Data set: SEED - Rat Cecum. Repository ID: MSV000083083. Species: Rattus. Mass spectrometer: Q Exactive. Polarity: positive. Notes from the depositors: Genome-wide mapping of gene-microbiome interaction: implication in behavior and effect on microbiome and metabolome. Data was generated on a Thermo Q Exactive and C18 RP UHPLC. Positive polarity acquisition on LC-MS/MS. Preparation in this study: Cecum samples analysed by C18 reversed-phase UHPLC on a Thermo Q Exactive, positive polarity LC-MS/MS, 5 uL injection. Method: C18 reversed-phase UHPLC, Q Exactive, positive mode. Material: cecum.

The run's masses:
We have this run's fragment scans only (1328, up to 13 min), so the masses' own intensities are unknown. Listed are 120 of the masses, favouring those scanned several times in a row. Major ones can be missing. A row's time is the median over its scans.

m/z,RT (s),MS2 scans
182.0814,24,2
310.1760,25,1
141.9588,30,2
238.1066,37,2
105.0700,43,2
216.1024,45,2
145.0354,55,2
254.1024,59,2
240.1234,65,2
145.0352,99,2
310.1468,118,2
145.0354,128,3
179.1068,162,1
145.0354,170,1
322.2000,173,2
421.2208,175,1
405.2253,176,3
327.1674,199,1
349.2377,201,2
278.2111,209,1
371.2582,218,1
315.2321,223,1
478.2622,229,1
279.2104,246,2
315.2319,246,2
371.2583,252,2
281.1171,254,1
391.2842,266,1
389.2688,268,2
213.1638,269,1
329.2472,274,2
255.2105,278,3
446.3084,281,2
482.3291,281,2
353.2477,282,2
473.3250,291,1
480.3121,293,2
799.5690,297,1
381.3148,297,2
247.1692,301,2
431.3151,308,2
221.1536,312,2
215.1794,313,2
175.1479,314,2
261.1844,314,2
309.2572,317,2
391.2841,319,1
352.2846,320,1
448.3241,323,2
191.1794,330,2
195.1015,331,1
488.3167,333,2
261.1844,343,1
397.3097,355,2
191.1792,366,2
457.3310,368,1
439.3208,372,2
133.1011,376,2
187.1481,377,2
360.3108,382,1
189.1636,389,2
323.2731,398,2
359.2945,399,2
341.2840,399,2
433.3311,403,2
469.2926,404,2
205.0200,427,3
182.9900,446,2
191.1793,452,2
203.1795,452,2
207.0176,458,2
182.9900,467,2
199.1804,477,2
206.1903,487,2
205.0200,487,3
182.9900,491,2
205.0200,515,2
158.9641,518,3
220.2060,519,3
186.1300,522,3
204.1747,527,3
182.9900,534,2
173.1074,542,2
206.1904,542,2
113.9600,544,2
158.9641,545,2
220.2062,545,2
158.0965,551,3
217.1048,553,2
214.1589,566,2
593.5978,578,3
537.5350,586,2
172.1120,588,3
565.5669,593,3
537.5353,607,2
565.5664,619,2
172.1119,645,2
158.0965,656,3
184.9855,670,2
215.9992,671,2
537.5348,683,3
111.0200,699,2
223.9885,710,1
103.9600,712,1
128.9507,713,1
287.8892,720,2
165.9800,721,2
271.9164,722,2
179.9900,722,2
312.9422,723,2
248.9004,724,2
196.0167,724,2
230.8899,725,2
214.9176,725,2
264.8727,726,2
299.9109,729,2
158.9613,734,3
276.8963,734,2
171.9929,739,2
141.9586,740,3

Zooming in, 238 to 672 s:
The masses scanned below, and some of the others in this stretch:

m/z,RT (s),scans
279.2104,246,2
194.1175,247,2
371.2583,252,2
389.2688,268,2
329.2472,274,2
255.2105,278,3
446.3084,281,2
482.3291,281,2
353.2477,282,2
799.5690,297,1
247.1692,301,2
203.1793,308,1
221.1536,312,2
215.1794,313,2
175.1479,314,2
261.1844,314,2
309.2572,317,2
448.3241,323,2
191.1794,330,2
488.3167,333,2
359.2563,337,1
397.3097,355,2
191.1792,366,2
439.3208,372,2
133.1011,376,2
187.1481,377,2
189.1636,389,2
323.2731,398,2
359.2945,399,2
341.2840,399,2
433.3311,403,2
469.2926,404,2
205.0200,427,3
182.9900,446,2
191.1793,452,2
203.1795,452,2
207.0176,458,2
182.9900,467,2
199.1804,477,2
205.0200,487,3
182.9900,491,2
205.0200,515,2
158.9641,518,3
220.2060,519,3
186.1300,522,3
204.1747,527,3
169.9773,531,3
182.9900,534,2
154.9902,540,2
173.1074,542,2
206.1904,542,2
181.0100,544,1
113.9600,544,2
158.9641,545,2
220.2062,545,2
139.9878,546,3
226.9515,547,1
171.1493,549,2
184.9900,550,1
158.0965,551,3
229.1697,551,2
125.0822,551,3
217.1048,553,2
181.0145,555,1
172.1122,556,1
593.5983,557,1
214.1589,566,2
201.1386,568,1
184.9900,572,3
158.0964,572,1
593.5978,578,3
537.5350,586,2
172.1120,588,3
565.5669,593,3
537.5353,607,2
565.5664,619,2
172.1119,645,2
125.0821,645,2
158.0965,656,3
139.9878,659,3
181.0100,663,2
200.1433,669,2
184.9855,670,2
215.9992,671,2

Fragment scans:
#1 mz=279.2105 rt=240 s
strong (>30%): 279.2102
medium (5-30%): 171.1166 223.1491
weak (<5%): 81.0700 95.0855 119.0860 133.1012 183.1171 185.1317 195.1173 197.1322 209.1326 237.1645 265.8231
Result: Ion formula probably C21H27+.
Fragment ions: 81.0700 C6H9+; 95.0855 C7H11+; 119.0860 C9H11+; 133.1012 C10H13+; 171.1166 C13H15+; 183.1171 C14H15+ (loss of C7H12); 185.1317 C14H17+ (loss of C7H10); 195.1173 C15H15+ (loss of C6H12); 197.1322 C15H17+ (loss of C6H10); 209.1326 C16H17+ (loss of C5H10); 223.1491 C17H19+ (loss of C4H8); 237.1645 C18H21+ (loss of C3H6); 279.2102 precursor

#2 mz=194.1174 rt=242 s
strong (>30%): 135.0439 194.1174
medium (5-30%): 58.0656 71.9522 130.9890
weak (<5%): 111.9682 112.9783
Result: Likely formula C11H16NO2 ([M]+, ion C11H16NO2+).
Possible structures for C11H16NO2 [M]+ (probability): (4-carboxyphenyl)methyl-trimethylazanium, C[N+](C)(C)Cc1ccc(C(=O)O)cc1: 0.48; (3-carboxyphenyl)methyl-trimethylazanium, C[N+](C)(C)Cc1cccc(C(=O)O)c1: 0.03; none of these: 0.49
Fragment ions: 58.0656 C3H8N+; 135.0439 C8H7O2+ (loss of C3H9N); 194.1174 precursor

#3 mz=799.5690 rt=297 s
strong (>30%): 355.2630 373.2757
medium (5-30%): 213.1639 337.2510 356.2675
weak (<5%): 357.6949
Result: Ion formula probably C48H79O9+. Another ion of the same compound would help confirm this.
Fragment ions: 213.1639 C16H21+; 355.2630 C24H35O2+

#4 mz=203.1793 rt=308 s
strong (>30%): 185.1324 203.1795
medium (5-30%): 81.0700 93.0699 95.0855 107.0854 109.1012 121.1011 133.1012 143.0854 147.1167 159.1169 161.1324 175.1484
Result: The ion is C15H23+.
Fragment ions: 81.0700 C6H9+; 93.0699 C7H9+; 95.0855 C7H11+; 107.0854 C8H11+ (loss of C7H12); 109.1012 C8H13+ (loss of C7H10); 121.1011 C9H13+ (loss of C6H10); 133.1012 C10H13+ (loss of C5H10); 147.1167 C11H15+ (loss of C4H8); 159.1169 C12H15+ (loss of C3H8); 161.1324 C12H17+ (loss of C3H6); 175.1484 C13H19+ (loss of C2H4); 203.1795 precursor

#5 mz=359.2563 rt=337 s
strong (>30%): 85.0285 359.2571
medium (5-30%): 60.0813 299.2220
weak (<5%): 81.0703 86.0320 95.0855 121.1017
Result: Low-mass fragments fit 85.0285 C4H5O2+, 60.0813 C3H10N+. Possible markers: 85.0285 (the acylcarnitine marker). Formula: undetermined. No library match.

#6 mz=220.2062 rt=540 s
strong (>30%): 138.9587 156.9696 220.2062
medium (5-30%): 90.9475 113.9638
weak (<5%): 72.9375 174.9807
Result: Likely inorganic or metal-containing ion.

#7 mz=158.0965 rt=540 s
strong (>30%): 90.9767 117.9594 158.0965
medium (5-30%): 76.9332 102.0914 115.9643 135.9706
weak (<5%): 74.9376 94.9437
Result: Likely inorganic or metal-containing ion. A better scan would help confirm this.

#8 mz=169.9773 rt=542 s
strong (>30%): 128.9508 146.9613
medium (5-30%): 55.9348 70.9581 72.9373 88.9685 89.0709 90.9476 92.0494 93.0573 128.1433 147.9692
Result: Likely inorganic or metal-containing ion.

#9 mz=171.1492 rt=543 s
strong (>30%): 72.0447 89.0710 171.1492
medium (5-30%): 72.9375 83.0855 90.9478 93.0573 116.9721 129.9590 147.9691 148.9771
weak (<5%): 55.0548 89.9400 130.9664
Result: Tentatively 3-Cyclohexyl-1,1-dimethylurea, CN(C)C(=O)NC1CCCCC1 (C9H18N2O, [M+H]+).
Possible structures for C9H18N2O [M+H]+ (probability): 3-Cyclohexyl-1,1-dimethylurea, CN(C)C(=O)NC1CCCCC1: 0.59; none of these: 0.41
Fragment ions: 55.0548 C4H7+; 72.0447 C3H6NO+ (loss of C6H13N); 83.0855 C6H11+ (loss of C3H8N2O); 89.0710 C3H9N2O+ (loss of C6H10); 171.1492 precursor

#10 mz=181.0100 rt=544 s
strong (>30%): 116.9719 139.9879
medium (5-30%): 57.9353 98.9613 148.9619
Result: Likely inorganic or metal-containing ion.

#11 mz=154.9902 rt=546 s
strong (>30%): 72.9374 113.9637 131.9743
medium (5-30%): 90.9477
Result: Likely inorganic or metal-containing ion.

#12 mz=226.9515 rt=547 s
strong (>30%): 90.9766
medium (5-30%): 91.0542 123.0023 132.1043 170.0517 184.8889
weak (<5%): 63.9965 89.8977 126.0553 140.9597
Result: Likely salt cluster ion. A better scan would help confirm this.

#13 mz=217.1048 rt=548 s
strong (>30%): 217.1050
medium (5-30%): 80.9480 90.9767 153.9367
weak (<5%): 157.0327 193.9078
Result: Likely inorganic or metal-containing ion. A better scan would help confirm this.

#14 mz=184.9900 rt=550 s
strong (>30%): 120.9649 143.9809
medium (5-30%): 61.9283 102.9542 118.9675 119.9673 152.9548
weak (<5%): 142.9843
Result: Likely inorganic or metal-containing ion.

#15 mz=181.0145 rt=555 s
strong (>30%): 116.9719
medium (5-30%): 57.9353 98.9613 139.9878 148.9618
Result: Likely inorganic or metal-containing ion.

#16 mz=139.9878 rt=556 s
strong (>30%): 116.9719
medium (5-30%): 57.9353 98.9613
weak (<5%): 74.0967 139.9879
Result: Likely inorganic or metal-containing ion. A better scan would help confirm this.

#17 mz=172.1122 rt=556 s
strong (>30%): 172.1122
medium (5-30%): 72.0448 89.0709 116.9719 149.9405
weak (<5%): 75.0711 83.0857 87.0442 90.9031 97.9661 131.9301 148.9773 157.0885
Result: Ion formula probably C12H14N+. Another ion of the same compound would help confirm this.

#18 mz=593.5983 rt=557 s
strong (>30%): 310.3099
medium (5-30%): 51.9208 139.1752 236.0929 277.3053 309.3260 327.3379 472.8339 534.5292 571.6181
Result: Likely formula C38H76N2O2 ([M+H]+, ion C38H77N2O2+). A better scan would help confirm this.
Possible structures for C38H76N2O2 [M+H]+ (probability): CCCCCCCCCCCCCCCCCC(=O)NCCNC(=O)CCCCCCCCCCCCCCCCC: 0.46; CC(C)CCCCCCCCCCCCCCC(=O)NCCNC(=O)CCCCCCCCCCCCCCC(C)C: 0.23; none of these: 0.31
Fragment ions: 309.3260 C20H41N2+; 310.3099 C20H40NO+; 327.3379 C20H43N2O+

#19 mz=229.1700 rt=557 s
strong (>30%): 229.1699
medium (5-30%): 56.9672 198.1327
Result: Ion formula probably C15H21N2+. A better scan would help confirm this.

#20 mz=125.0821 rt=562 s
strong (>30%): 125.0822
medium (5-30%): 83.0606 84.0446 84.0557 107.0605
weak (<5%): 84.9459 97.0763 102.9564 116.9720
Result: Low-mass fragments fit 97.0763 C5H9N2+, 84.0557 C3H6N3+, 84.0446 C4H6NO+, 83.0606 C4H7N2+. Possible markers: 84.0446 (glutamate or glutamine fragment). Formula: undetermined. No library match.

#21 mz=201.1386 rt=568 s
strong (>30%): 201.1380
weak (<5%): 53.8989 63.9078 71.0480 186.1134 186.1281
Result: Ion formula probably C13H17N2+.

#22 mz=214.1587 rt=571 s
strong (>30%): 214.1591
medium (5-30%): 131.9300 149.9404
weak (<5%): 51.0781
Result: Likely inorganic or metal-containing ion. A better scan would help confirm this.

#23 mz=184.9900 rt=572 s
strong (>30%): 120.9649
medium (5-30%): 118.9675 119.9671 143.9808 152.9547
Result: Likely inorganic or metal-containing ion.

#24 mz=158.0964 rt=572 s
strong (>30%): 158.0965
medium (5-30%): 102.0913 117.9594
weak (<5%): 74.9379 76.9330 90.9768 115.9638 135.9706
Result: Likely inorganic or metal-containing ion.

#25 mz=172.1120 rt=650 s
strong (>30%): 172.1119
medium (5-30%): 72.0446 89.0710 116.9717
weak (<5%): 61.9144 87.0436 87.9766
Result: Ion formula probably C12H14N+. A better scan would help confirm this.

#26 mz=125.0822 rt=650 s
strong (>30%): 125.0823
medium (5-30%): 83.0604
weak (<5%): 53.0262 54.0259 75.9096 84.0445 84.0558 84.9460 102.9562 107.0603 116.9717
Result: Ion formula probably C5H9N4+.

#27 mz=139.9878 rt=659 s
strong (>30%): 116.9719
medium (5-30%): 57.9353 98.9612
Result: Likely inorganic or metal-containing ion.

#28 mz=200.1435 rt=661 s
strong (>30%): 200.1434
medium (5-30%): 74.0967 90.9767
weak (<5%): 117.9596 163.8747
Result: The ion is C14H18N+. A better scan would help confirm this.

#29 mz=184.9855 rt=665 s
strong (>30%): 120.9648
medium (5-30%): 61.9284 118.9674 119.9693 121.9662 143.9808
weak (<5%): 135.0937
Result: Likely inorganic or metal-containing ion.

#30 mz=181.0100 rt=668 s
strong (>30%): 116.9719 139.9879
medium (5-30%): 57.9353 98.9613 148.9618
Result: Likely inorganic or metal-containing ion.

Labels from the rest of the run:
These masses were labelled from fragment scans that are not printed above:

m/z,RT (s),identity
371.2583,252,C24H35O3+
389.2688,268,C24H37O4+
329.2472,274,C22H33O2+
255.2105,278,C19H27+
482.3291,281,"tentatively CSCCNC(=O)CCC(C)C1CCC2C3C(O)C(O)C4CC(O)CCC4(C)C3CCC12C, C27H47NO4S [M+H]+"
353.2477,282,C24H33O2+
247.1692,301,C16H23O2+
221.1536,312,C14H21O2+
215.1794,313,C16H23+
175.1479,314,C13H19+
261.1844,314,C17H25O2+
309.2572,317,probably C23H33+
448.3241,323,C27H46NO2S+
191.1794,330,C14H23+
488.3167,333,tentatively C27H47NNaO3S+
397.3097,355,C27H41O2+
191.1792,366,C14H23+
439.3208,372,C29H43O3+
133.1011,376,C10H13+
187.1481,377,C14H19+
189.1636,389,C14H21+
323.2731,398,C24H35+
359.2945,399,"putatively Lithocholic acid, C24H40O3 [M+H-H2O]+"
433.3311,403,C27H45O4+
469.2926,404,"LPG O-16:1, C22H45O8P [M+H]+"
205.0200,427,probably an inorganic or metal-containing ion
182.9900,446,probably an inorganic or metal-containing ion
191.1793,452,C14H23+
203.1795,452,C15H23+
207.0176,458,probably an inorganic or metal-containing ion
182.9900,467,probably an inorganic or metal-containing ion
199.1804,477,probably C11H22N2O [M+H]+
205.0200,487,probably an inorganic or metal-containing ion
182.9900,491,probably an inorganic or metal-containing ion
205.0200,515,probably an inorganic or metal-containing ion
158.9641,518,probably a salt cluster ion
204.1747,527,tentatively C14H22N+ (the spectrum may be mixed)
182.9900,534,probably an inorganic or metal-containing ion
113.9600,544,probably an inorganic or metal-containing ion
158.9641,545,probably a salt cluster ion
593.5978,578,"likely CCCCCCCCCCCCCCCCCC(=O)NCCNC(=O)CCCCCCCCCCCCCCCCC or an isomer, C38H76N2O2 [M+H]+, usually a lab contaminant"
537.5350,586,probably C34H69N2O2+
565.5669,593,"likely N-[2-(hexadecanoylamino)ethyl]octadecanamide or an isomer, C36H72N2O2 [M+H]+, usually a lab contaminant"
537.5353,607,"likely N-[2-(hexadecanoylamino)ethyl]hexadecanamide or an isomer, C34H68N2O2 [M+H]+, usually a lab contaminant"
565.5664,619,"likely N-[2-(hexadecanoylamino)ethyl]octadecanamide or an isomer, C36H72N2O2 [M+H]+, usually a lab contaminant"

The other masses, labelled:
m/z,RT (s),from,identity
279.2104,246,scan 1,tentatively C21H27+
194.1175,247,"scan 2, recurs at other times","probably C11H16NO2 [M]+ (perhaps background, or a peak's tail)"
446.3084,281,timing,probably [M+H-2H2O]+ of the molecule that gives 482.3291 (C27H47NO4S)
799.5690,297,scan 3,tentatively C48H79O9+
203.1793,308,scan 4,C15H23+
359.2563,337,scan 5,unlabelled
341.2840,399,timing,probably [M+H-2H2O]+ of the molecule that gives 359.2945 (putatively Lithocholic acid)
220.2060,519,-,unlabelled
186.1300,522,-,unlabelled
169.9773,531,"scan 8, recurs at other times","probably an inorganic or metal-containing ion (perhaps background, or a peak's tail)"
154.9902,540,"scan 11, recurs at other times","probably an inorganic or metal-containing ion (perhaps background, or a peak's tail)"
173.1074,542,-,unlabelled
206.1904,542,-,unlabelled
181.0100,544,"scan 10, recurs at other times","probably an inorganic or metal-containing ion (perhaps background, or a peak's tail)"
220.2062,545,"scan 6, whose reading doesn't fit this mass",unlabelled
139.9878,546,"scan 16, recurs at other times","probably an inorganic or metal-containing ion (perhaps background, or a peak's tail)"
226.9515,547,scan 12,probably a salt cluster ion
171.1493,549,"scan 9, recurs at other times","tentatively 3-Cyclohexyl-1,1-dimethylurea, C9H18N2O [M+H]+ (perhaps background, or a peak's tail)"
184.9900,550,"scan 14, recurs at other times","probably an inorganic or metal-containing ion (perhaps background, or a peak's tail)"
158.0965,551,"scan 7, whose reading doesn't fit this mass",unlabelled
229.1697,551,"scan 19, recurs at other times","tentatively C15H21N2+ (perhaps background, or a peak's tail)"
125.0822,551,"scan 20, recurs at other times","unlabelled (perhaps background, or a peak's tail)"
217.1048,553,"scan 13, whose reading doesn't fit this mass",unlabelled
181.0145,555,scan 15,probably an inorganic or metal-containing ion
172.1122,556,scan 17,tentatively C12H14N+
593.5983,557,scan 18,probably C38H76N2O2 [M+H]+
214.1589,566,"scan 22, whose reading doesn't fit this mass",unlabelled
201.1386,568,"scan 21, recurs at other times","tentatively C13H17N2+ (perhaps background, or a peak's tail)"
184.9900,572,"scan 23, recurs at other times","probably an inorganic or metal-containing ion (perhaps background, or a peak's tail)"
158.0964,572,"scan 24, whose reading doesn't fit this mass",unlabelled
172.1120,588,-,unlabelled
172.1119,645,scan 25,tentatively C12H14N+
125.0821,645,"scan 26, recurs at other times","tentatively C5H9N4+ (perhaps background, or a peak's tail)"
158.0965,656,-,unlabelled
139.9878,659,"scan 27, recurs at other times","probably an inorganic or metal-containing ion (perhaps background, or a peak's tail)"
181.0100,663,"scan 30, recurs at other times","probably an inorganic or metal-containing ion (perhaps background, or a peak's tail)"
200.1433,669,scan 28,probably C14H18N+
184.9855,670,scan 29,probably an inorganic or metal-containing ion
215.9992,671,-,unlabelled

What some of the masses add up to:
- At 281 s, 2 masses probably come from one molecule, tentatively CSCCNC(=O)CCC(C)C1CCC2C3C(O)C(O)C4CC(O)CCC4(C)C3CCC12C (C27H47NO4S): 482.3291 [M+H]+ and 446.3084 [M+H-2H2O]+.
- At 399 s, 2 masses probably come from one molecule, putatively Lithocholic acid (C24H40O3): 359.2945 [M+H-H2O]+ and 341.2840 [M+H-2H2O]+.